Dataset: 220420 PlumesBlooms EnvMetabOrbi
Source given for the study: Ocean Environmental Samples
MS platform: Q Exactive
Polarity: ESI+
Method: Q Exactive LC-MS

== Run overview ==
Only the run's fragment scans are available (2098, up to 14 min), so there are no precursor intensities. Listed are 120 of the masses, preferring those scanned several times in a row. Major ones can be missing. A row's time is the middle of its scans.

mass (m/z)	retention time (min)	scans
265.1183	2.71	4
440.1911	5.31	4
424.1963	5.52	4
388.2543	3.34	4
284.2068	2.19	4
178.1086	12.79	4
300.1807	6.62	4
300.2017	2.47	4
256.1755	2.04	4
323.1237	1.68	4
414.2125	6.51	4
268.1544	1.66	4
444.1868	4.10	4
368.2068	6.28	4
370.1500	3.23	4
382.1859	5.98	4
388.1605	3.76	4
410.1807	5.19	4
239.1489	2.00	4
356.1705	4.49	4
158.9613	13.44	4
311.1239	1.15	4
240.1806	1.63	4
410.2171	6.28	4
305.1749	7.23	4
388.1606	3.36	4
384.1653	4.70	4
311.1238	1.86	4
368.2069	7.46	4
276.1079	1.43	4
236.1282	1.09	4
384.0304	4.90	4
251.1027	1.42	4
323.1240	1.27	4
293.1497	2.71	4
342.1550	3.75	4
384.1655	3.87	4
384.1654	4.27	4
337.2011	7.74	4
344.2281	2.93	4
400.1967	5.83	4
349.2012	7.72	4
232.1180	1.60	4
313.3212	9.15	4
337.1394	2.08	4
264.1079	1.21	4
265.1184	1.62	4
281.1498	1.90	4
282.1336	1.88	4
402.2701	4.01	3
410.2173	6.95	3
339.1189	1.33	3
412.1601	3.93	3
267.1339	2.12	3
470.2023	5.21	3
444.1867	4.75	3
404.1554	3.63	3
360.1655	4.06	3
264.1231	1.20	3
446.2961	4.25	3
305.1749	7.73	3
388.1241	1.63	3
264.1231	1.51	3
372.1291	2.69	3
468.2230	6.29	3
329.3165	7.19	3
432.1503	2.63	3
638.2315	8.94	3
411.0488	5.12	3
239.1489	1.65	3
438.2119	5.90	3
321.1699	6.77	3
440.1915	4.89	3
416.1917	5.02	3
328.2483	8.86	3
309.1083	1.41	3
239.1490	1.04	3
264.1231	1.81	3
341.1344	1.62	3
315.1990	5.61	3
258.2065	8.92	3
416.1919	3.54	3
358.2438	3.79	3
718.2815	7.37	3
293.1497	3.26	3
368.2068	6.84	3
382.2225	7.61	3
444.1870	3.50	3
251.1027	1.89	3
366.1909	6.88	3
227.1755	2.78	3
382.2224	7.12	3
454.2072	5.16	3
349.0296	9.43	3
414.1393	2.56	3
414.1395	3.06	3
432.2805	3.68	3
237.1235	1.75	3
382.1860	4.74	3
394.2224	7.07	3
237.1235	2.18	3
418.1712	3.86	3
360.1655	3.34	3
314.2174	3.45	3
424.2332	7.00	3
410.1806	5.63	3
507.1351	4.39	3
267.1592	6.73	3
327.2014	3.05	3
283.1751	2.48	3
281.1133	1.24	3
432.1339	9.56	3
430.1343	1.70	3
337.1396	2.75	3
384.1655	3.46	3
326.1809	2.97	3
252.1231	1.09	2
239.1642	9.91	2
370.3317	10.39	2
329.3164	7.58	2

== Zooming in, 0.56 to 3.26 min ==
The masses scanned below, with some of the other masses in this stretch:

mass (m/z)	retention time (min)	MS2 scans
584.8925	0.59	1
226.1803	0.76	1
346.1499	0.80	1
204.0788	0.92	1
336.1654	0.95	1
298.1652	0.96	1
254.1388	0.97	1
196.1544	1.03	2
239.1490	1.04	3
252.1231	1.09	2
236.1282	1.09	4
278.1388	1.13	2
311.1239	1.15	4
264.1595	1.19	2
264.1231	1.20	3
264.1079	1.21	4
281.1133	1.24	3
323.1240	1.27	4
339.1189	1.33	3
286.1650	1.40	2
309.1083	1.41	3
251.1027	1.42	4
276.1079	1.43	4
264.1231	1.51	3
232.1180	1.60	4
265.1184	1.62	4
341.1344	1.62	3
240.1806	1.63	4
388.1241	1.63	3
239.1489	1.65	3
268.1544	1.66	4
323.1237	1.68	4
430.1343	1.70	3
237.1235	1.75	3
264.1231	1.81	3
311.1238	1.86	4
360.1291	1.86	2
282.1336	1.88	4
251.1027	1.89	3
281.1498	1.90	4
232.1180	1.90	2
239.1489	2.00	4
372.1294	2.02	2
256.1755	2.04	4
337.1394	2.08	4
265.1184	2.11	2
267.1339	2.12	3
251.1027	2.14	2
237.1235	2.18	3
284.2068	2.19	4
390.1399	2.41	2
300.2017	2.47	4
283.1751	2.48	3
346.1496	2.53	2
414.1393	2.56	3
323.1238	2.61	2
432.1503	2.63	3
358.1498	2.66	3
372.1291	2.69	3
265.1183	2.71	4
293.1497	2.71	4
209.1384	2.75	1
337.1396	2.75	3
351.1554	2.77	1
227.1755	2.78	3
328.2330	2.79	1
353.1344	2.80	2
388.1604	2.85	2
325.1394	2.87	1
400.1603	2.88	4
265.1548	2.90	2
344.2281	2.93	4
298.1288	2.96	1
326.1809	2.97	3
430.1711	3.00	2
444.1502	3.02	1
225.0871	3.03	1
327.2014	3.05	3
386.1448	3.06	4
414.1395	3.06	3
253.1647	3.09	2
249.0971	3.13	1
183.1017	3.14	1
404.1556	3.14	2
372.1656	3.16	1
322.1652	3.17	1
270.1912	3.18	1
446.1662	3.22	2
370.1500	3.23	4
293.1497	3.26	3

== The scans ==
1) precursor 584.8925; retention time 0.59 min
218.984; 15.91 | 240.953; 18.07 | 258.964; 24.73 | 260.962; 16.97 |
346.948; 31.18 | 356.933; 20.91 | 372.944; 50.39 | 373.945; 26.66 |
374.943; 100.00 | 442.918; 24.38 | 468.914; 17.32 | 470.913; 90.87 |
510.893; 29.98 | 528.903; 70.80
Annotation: Likely inorganic or metal-containing ion. (p = 0.80)

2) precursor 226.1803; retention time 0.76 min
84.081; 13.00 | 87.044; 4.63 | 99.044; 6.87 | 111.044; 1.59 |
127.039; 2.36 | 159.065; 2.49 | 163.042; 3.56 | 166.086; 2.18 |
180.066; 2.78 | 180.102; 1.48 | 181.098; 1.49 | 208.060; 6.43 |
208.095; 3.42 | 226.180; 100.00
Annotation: Likely formula C13H23NO2 ([M+H]+, ion C13H24NO2+).

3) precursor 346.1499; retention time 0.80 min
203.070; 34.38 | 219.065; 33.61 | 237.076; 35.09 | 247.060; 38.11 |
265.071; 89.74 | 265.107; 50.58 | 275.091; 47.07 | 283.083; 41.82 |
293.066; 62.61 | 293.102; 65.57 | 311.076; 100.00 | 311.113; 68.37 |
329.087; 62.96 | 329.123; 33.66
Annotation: Likely metal adduct ion. (p = 0.69)

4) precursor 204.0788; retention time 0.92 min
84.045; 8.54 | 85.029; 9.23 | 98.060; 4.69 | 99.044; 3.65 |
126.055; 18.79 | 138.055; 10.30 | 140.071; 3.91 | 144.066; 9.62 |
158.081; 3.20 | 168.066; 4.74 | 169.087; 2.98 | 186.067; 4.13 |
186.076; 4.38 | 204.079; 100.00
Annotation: Formula candidates: C8H15NO3P+ 0.61. Precursor loses H2O to 186.067. Small ions: 140.071 C7H10NO2+, 126.055 C6H8NO2+, 99.044 C5H7O2+, 98.060 C5H8NO+, 85.029 C4H5O2+, 84.045 C4H6NO+. Possible markers: 84.045 (glutamate or glutamine fragment).

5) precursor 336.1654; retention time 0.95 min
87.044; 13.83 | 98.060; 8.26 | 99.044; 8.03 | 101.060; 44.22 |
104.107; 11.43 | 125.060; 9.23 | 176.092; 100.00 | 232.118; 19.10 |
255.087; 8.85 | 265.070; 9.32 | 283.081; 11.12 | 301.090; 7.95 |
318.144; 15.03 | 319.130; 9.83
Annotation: Tentative composition C14H26NO8+. (p = 0.54).
Chance of each structure for C14H25NO8 [M+H]+: Validoxylamine A, OCC1=CC(NC2CC(CO)C(O)C(O)C2O)C(O)C(O)C1O (0.20); not listed (0.80)
Peaks: 255.087 C12H15O6+; 232.118 C10H18NO5+; 176.092 C7H14NO4+; 125.060 C7H9O2+; 104.107 C5H14NO+; 101.060 C5H9O2+; 99.044 C5H7O2+; 98.060 C5H8NO+; 87.044 C4H7O2+

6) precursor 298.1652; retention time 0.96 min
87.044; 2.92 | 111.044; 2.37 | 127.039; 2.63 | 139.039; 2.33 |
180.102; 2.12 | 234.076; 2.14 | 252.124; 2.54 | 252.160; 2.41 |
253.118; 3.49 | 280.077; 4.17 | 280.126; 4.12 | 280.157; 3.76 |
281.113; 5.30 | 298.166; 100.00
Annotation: Tentative composition C15H24NO5+. (p = 0.57).
Peaks: 298.166 C15H24NO5+ (precursor); 252.160 C14H22NO3+ loss of CH2O2; 252.124 C13H18NO4+ loss of C2H6O; 180.102 C10H14NO2+; 139.039 C7H7O3+; 127.039 C6H7O3+; 111.044 C6H7O2+; 87.044 C4H7O2+

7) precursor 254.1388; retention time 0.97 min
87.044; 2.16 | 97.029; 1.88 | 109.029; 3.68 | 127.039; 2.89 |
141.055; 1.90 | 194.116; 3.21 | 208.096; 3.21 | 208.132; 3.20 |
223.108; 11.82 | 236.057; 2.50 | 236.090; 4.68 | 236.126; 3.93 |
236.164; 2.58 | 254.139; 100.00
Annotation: The ion is C13H20NO4+. This ion alone may not settle the call.

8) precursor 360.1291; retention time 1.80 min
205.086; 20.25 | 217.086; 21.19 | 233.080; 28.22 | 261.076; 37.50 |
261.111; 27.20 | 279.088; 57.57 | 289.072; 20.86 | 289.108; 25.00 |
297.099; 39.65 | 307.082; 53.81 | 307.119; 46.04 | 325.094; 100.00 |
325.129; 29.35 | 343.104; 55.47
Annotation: Likely formula C15H18O9 ([M+NH4]+, ion C15H22NO9+).

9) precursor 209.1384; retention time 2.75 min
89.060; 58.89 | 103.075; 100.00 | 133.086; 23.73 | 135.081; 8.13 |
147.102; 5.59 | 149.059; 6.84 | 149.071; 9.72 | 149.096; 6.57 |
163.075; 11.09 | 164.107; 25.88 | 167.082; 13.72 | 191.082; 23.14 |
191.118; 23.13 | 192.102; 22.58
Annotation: Likely formula C9H20O5 ([M+H]+, ion C9H21O5+). (p = 0.96).
Chance of each structure for C9H20O5 [M+H]+: COCCOCCOCCOCCO (0.44); not listed (0.56)
Peaks: 147.102 C7H15O3+ loss of C2H6O2; 133.086 C6H13O3+ loss of C3H8O2; 103.075 C5H11O2+; 89.060 C4H9O2+

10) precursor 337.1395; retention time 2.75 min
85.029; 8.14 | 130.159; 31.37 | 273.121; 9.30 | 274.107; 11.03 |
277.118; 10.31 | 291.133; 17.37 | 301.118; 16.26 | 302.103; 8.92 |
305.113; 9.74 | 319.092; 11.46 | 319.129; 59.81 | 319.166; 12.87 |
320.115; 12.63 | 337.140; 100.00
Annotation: Likely formula C16H20N2O6 ([M+H]+, ion C16H21N2O6+). (p = 0.74).
Peaks: 337.140 C16H21N2O6+ (precursor); 319.129 C16H19N2O5+ loss of H2O; 305.113 C15H17N2O5+ loss of CH4O; 302.103 C16H16NO5+ loss of H2O + NH3; 301.118 C16H17N2O4+ loss of 2 H2O; 277.118 C14H17N2O4+ loss of C2H4O2; 274.107 C15H16NO4+ loss of CH5NO2; 273.121 C12H19NO6+•; 85.029 C4H5O2+

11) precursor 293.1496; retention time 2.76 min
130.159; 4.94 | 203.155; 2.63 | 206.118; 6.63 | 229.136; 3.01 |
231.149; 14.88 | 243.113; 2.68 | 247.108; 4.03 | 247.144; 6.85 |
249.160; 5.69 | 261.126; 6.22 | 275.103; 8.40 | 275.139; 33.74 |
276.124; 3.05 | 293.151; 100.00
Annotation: The ion is C15H21N2O4+. (p = 1.00).
Peaks: 293.151 C15H21N2O4+ (precursor); 276.124 C15H18NO4+ loss of NH3; 275.139 C15H19N2O3+ loss of H2O; 249.160 C14H21N2O2+ loss of CO2; 247.144 C14H19N2O2+ loss of CH2O2; 247.108 C13H15N2O3+ loss of C2H6O; 243.113 C14H15N2O2+; 231.149 C14H19N2O+ loss of CH2O3; 206.118 C12H16NO2+ loss of C3H5NO2; 203.155 C13H19N2+ loss of C2H2O4

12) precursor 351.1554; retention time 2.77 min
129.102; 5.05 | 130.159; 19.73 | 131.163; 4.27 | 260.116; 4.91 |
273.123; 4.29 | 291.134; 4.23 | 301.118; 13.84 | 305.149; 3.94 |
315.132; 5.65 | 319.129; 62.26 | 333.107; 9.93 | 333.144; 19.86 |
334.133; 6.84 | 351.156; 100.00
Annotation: The ion is C17H23N2O6+. (p = 0.96).
Peaks: 351.156 C17H23N2O6+ (precursor); 333.144 C17H21N2O5+ loss of H2O; 319.129 C16H19N2O5+ loss of CH4O; 305.149 C16H21N2O4+ loss of CH2O2; 301.118 C16H17N2O4+; 291.134 C15H19N2O4+ loss of C2H4O2; 273.123 C15H17N2O3+ loss of C2H6O3; 129.102 C6H13N2O+

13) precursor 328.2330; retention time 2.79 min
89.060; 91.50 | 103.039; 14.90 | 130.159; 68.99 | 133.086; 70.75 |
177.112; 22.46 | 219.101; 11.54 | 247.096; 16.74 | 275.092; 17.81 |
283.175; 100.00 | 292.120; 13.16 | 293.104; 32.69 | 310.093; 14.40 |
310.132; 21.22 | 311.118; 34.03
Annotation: The ion is C14H34NO7+. (p = 0.95). Likely class: Organooxygen compounds.
Peaks: 283.175 C12H27O7+ loss of C2H7N; 177.112 C8H17O4+; 133.086 C6H13O3+; 103.039 C4H7O3+; 89.060 C4H9O2+

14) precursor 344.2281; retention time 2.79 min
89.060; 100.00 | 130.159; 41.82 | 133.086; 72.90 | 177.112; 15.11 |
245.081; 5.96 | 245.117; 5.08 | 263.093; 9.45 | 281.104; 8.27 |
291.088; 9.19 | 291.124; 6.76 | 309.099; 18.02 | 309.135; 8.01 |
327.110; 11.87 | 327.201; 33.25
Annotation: The ion is C14H34NO8+. (p = 1.00).
Peaks: 327.201 C14H31O8+ loss of NH3; 177.112 C8H17O4+; 133.086 C6H13O3+; 89.060 C4H9O2+

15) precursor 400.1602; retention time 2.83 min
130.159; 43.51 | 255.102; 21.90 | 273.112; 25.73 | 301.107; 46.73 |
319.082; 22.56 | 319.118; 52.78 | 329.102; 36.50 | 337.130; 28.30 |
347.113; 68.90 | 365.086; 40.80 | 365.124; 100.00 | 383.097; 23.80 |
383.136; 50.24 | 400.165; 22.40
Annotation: The ion is C18H26NO9+. (p = 1.00).
Peaks: 400.165 C18H26NO9+ (precursor); 365.124 C18H21O8+ loss of H2O + NH3; 347.113 C18H19O7+ loss of 2 H2O + NH3; 329.102 C18H17O6+; 319.118 C17H19O6+; 319.082 C16H15O7+; 301.107 C17H17O5+; 273.112 C16H17O4+; 255.102 C16H15O3+

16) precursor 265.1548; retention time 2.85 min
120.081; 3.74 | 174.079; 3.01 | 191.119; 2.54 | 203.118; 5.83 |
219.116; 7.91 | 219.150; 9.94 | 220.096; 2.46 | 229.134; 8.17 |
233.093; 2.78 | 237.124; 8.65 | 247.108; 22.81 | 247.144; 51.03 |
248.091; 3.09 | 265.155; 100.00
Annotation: The ion is C14H21N2O3+. (p = 0.99).
Peaks: 265.155 C14H21N2O3+ (precursor); 247.144 C14H19N2O2+ loss of H2O; 237.124 C12H17N2O3+ loss of C2H4; 229.134 C14H17N2O+ loss of 2 H2O; 220.096 C12H14NO3+ loss of C2H7N; 219.150 C13H19N2O+ loss of CH2O2; 203.118 C12H15N2O+ loss of C2H6O2; 191.119 C11H15N2O+ loss of C3H6O2; 120.081 C8H10N+

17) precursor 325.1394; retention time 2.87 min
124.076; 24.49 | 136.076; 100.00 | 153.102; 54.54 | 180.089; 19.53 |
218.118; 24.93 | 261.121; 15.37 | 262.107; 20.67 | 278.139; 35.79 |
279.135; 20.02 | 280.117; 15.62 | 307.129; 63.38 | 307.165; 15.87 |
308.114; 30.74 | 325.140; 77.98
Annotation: The ion is C15H21N2O6+. (p = 0.99).
Peaks: 325.140 C15H21N2O6+ (precursor); 308.114 C15H18NO6+ loss of NH3; 307.129 C15H19N2O5+ loss of H2O; 280.117 C14H18NO5+ loss of CH3NO; 279.135 C14H19N2O4+ loss of CH2O2; 262.107 C14H16NO4+ loss of CH5NO2; 218.118 C13H16NO2+; 180.089 C9H12N2O2+•; 153.102 C8H13N2O+; 136.076 C8H10NO+; 124.076 C7H10NO+

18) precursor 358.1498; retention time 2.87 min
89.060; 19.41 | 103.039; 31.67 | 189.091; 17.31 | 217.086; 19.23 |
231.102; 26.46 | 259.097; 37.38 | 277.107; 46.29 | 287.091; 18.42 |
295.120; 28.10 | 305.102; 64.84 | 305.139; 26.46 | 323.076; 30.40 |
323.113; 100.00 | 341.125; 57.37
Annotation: Likely formula C16H20O8 ([M+NH4]+, ion C16H24NO8+). (p = 0.99).
Peaks: 323.113 C16H19O7+ loss of H2O + NH3; 305.102 C16H17O6+ loss of 2 H2O + NH3; 287.091 C16H15O5+; 277.107 C15H17O5+; 259.097 C15H15O4+; 231.102 C14H15O3+; 217.086 C13H13O3+; 189.091 C12H13O2+; 103.039 C4H7O3+; 89.060 C4H9O2+

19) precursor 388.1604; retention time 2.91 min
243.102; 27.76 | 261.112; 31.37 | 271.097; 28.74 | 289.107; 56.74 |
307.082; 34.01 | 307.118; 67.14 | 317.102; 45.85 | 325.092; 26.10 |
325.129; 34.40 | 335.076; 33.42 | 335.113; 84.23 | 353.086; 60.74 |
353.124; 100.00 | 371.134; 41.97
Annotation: Likely formula C17H22O9 ([M+NH4]+, ion C17H26NO9+). (p = 0.99).
Peaks: 371.134 C17H23O9+ loss of NH3; 353.124 C17H21O8+ loss of H2O + NH3; 335.113 C17H19O7+ loss of 2 H2O + NH3; 325.129 C16H21O7+ loss of CH5NO2; 325.092 C15H17O8+; 317.102 C17H17O6+; 307.118 C16H19O6+; 307.082 C15H15O7+; 289.107 C16H17O5+; 271.097 C16H15O4+; 261.112 C15H17O4+; 243.102 C15H15O3+

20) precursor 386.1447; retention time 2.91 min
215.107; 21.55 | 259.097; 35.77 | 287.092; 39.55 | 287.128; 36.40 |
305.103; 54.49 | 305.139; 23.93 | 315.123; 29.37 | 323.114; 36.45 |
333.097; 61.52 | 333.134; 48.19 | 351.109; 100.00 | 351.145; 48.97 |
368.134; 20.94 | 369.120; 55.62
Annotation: The ion is C17H24NO9+. (p = 1.00).
Peaks: 368.134 C17H22NO8+ loss of H2O; 351.109 C17H19O8+ loss of H2O + NH3; 333.097 C17H17O7+ loss of 2 H2O + NH3; 323.114 C16H19O7+ loss of CH5NO2; 305.103 C16H17O6+; 287.092 C16H15O5+; 259.097 C15H15O4+; 215.107 C14H15O2+

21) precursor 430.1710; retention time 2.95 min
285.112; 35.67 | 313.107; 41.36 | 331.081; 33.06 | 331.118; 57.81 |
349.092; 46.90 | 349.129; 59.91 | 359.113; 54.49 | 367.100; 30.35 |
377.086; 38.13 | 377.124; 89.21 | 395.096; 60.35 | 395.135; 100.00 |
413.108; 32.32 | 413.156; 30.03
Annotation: Likely formula C19H24O10 ([M+NH4]+, ion C19H28NO10+). (p = 0.99).
Peaks: 395.135 C19H23O9+ loss of H2O + NH3; 377.124 C19H21O8+ loss of 2 H2O + NH3; 359.113 C19H19O7+; 349.129 C18H21O7+; 349.092 C17H17O8+; 331.118 C18H19O6+; 331.081 C17H15O7+; 313.107 C18H17O5+; 285.112 C17H17O4+

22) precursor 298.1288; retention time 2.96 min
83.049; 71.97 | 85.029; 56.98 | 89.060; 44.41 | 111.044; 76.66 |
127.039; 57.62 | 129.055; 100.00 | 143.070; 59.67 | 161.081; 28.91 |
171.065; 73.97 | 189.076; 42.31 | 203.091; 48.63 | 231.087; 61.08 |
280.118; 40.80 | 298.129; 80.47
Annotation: The ion is C14H20NO6+. (p = 1.00).
Peaks: 298.129 C14H20NO6+ (precursor); 280.118 C14H18NO5+ loss of H2O; 231.087 C10H15O6+ loss of C4H5N; 203.091 C9H15O5+ loss of C5H5NO; 189.076 C8H13O5+; 171.065 C8H11O4+; 161.081 C7H13O4+; 143.070 C7H11O3+; 129.055 C6H9O3+; 127.039 C6H7O3+; 111.044 C6H7O2+; 89.060 C4H9O2+; 85.029 C4H5O2+; 83.049 C5H7O+

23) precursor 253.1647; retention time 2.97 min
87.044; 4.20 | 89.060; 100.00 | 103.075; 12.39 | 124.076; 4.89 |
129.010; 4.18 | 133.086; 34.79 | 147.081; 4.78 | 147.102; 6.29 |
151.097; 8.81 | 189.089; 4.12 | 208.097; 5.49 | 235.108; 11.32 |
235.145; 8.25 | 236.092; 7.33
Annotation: Likely formula C11H24O6 ([M+H]+, ion C11H25O6+). (p = 0.97). Likely class: Organooxygen compounds.
Peaks: 151.097 C6H15O4+; 147.102 C7H15O3+; 133.086 C6H13O3+; 103.075 C5H11O2+; 89.060 C4H9O2+; 87.044 C4H7O2+

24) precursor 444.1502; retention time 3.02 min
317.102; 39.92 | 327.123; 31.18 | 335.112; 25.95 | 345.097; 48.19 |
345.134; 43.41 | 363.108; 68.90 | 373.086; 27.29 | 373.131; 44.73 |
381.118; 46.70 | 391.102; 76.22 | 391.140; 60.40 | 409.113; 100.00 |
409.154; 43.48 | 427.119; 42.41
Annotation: Likely formula C19H22O11 ([M+NH4]+, ion C19H26NO11+). (p = 0.97).
Peaks: 409.113 C19H21O10+ loss of H2O + NH3; 391.102 C19H19O9+ loss of 2 H2O + NH3; 381.118 C18H21O9+ loss of CH5NO2; 363.108 C18H19O8+; 345.097 C18H17O7+; 335.112 C17H19O7+; 317.102 C17H17O6+

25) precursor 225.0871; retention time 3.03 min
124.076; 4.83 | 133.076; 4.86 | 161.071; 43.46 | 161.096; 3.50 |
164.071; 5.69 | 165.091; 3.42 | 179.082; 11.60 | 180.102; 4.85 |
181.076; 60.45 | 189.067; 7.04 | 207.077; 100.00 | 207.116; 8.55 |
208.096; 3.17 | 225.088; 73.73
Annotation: Likely formula C10H12N2O4 ([M+H]+, ion C10H13N2O4+). (p = 0.93).
Peaks: 225.088 C10H13N2O4+ (precursor); 207.077 C10H11N2O3+ loss of H2O; 189.067 C10H9N2O2+ loss of 2 H2O; 179.082 C9H11N2O2+ loss of CH2O2; 164.071 C9H10NO2+ loss of CH3NO2; 161.071 C9H9N2O+ loss of CH2O2 + H2O; 133.076 C8H9N2+ loss of C2H4O4; 124.076 C7H10NO+

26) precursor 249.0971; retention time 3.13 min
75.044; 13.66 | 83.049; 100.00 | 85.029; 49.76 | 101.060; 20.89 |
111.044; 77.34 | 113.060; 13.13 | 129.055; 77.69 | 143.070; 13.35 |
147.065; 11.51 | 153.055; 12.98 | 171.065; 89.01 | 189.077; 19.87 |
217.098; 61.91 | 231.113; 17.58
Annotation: Likely formula C10H16O7 ([M+H]+, ion C10H17O7+). (p = 0.98).
Peaks: 189.077 C8H13O5+ loss of C2H4O2; 171.065 C8H11O4+ loss of C2H6O3; 153.055 C8H9O3+; 147.065 C6H11O4+; 143.070 C7H11O3+; 129.055 C6H9O3+; 113.060 C6H9O2+; 111.044 C6H7O2+; 101.060 C5H9O2+; 85.029 C4H5O2+; 83.049 C5H7O+; 75.044 C3H7O2+

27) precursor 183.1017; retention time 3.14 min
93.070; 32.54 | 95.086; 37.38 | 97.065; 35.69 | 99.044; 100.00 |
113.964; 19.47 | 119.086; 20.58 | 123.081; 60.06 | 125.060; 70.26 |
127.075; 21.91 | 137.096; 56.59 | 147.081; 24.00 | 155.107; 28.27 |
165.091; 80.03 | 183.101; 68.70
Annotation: The ion is C10H15O3+. (p = 1.00).
Peaks: 183.101 C10H15O3+ (precursor); 165.091 C10H13O2+ loss of H2O; 155.107 C9H15O2+ loss of CO; 147.081 C10H11O+ loss of 2 H2O; 137.096 C9H13O+ loss of CH2O2; 127.075 C7H11O2+ loss of C3H4O; 125.060 C7H9O2+ loss of C3H6O; 123.081 C8H11O+ loss of C2H4O2; 119.086 C9H11+ loss of CH2O2 + H2O; 99.044 C5H7O2+ loss of C5H8O; 97.065 C6H9O+ loss of C4H6O2; 95.086 C7H11+ loss of C3H4O3; 93.070 C7H9+ loss of C3H6O3

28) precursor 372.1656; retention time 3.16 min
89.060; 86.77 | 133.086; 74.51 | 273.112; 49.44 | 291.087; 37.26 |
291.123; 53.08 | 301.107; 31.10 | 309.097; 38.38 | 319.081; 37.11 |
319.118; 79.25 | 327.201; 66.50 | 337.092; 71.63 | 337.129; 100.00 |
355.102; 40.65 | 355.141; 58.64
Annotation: The ion is C17H26NO8+. (p = 1.00).
Peaks: 337.129 C17H21O7+ loss of H2O + NH3; 319.118 C17H19O6+ loss of 2 H2O + NH3; 309.097 C15H17O7+; 301.107 C17H17O5+; 291.123 C16H19O5+; 291.087 C15H15O6+; 273.112 C16H17O4+; 133.086 C6H13O3+; 89.060 C4H9O2+

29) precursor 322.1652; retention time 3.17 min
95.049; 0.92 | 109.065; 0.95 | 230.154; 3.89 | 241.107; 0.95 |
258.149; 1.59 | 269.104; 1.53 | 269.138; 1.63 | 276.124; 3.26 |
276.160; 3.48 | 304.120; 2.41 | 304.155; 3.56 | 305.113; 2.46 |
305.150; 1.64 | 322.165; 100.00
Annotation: Likely formula C17H23NO5 ([M+H]+, ion C17H24NO5+). (p = 0.87).
Peaks: 322.165 C17H24NO5+ (precursor); 304.155 C17H22NO4+ loss of H2O; 276.160 C16H22NO3+ loss of CH2O2; 276.124 C15H18NO4+ loss of C2H6O; 269.138 C14H21O5+ loss of C3H3N; 258.149 C16H20NO2+ loss of CH2O2 + H2O; 241.107 C12H17O5+ loss of C5H7N; 230.154 C15H20NO+ loss of C2H4O4; 109.065 C7H9O+; 95.049 C6H7O+

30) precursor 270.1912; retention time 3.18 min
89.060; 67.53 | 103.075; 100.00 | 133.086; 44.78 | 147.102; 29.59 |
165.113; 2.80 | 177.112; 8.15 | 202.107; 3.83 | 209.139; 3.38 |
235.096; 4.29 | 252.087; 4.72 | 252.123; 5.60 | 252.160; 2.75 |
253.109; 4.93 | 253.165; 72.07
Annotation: [M+NH4]+ of C11H24O6: 2,5,8,11,14-Pentaoxahexadecan-16-ol, COCCOCCOCCOCCOCCO. (p = 0.94). Likely class: Organooxygen compounds.
Chance of each structure for C11H24O6 [M+NH4]+: 2,5,8,11,14-Pentaoxahexadecan-16-ol, COCCOCCOCCOCCOCCO (0.94); not listed (0.06)
Peaks: 253.165 C11H25O6+ loss of NH3; 177.112 C8H17O4+; 147.102 C7H15O3+ from *CCOCCOCCOC; 133.086 C6H13O3+; 103.075 C5H11O2+ from *CCOCCOC; 89.060 C4H9O2+

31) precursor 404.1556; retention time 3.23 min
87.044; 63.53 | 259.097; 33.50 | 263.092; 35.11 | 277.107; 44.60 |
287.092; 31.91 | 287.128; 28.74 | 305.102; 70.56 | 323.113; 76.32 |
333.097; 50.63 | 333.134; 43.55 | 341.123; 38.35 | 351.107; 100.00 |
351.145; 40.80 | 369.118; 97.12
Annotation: Likely formula C17H22O10 ([M+NH4]+, ion C17H26NO10+). (p = 0.93).
Peaks: 369.118 C17H21O9+ loss of H2O + NH3; 351.107 C17H19O8+ loss of 2 H2O + NH3; 341.123 C16H21O8+ loss of CH5NO2; 333.097 C17H17O7+; 323.113 C16H19O7+; 305.102 C16H17O6+; 287.092 C16H15O5+; 277.107 C15H17O5+; 263.092 C14H15O5+; 259.097 C15H15O4+; 87.044 C4H7O2+

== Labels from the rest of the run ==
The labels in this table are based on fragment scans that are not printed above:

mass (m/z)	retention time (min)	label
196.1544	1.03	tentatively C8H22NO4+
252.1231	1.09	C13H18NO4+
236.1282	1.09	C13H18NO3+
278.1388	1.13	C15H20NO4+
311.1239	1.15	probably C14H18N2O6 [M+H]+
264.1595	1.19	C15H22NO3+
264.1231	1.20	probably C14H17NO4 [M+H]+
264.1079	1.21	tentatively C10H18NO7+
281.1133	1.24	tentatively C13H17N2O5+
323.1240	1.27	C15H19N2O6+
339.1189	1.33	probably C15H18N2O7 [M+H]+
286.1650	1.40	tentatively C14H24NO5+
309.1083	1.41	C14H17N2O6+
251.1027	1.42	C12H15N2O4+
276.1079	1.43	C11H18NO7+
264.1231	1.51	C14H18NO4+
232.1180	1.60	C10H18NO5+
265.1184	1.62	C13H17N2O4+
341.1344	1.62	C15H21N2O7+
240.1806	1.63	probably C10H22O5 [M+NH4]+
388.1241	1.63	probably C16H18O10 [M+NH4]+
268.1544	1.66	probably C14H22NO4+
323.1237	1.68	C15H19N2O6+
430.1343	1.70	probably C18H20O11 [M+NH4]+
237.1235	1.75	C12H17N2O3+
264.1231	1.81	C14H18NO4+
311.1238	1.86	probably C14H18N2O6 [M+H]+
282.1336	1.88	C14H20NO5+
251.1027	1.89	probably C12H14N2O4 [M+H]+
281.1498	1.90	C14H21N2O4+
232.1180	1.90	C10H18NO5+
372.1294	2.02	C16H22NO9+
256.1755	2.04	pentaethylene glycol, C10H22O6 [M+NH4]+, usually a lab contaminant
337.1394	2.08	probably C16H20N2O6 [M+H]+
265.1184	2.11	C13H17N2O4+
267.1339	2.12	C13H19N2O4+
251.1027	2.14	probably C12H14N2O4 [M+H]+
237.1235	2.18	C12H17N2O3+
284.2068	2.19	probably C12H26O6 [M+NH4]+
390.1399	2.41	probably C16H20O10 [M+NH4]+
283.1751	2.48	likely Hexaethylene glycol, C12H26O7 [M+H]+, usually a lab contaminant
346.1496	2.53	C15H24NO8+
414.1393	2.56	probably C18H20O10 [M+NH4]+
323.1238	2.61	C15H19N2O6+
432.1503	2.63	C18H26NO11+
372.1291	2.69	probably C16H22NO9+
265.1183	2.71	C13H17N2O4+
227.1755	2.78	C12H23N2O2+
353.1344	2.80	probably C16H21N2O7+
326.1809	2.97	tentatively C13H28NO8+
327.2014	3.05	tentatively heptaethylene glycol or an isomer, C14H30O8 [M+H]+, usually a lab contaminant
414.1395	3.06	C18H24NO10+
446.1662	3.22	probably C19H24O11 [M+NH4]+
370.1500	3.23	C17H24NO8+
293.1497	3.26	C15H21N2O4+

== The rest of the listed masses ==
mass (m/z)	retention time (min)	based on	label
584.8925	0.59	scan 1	probably an inorganic or metal-containing ion
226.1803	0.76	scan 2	probably C13H23NO2 [M+H]+
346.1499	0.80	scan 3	probably a metal adduct ion
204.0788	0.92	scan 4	unlabelled
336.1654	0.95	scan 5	tentatively C14H26NO8+
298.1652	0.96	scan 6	tentatively C15H24NO5+
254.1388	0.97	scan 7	probably C13H20NO4+
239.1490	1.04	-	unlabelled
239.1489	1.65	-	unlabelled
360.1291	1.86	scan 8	probably C15H18O9 [M+NH4]+
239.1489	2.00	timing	probably [M+H]+ of the molecule that gives 256.1755 (pentaethylene glycol), usually a lab contaminant
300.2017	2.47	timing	probably [M+NH4]+ of the molecule that gives 283.1751 (likely Hexaethylene glycol), usually a lab contaminant
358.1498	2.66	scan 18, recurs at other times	probably C16H20O8 [M+NH4]+ (perhaps background, or a peak's tail)
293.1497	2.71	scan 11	C15H21N2O4+
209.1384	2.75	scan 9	probably C9H20O5 [M+H]+
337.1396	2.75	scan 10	probably C16H20N2O6 [M+H]+
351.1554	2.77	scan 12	C17H23N2O6+
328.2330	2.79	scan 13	C14H34NO7+
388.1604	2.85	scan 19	probably C17H22O9 [M+NH4]+
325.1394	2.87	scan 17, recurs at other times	C15H21N2O6+ (perhaps background, or a peak's tail)
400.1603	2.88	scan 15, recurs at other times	C18H26NO9+ (perhaps background, or a peak's tail)
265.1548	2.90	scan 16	C14H21N2O3+
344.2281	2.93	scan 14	C14H34NO8+, in a PEG-type series, so probably a contaminant
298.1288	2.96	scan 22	C14H20NO6+
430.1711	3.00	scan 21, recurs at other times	probably C19H24O10 [M+NH4]+ (perhaps background, or a peak's tail)
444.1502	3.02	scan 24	probably C19H22O11 [M+NH4]+
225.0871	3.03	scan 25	probably C10H12N2O4 [M+H]+
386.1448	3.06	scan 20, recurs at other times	C17H24NO9+ (perhaps background, or a peak's tail)
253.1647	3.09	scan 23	probably C11H24O6 [M+H]+
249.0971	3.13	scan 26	probably C10H16O7 [M+H]+
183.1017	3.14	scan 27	C10H15O3+
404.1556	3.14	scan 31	probably C17H22O10 [M+NH4]+
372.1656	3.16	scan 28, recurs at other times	C17H26NO8+ (perhaps background, or a peak's tail)
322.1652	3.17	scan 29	probably C17H23NO5 [M+H]+
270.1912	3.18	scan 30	2,5,8,11,14-Pentaoxahexadecan-16-ol, C11H24O6 [M+NH4]+, usually a lab contaminant

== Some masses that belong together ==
- At 2.04 min, 2 masses probably come from one molecule, pentaethylene glycol (C10H22O6), usually a lab contaminant: 256.1755 [M+NH4]+ and 239.1489 [M+H]+.
- At 2.48 min, 2 masses probably come from one molecule, likely Hexaethylene glycol (C12H26O7), usually a lab contaminant: 283.1751 [M+H]+ and 300.2017 [M+NH4]+.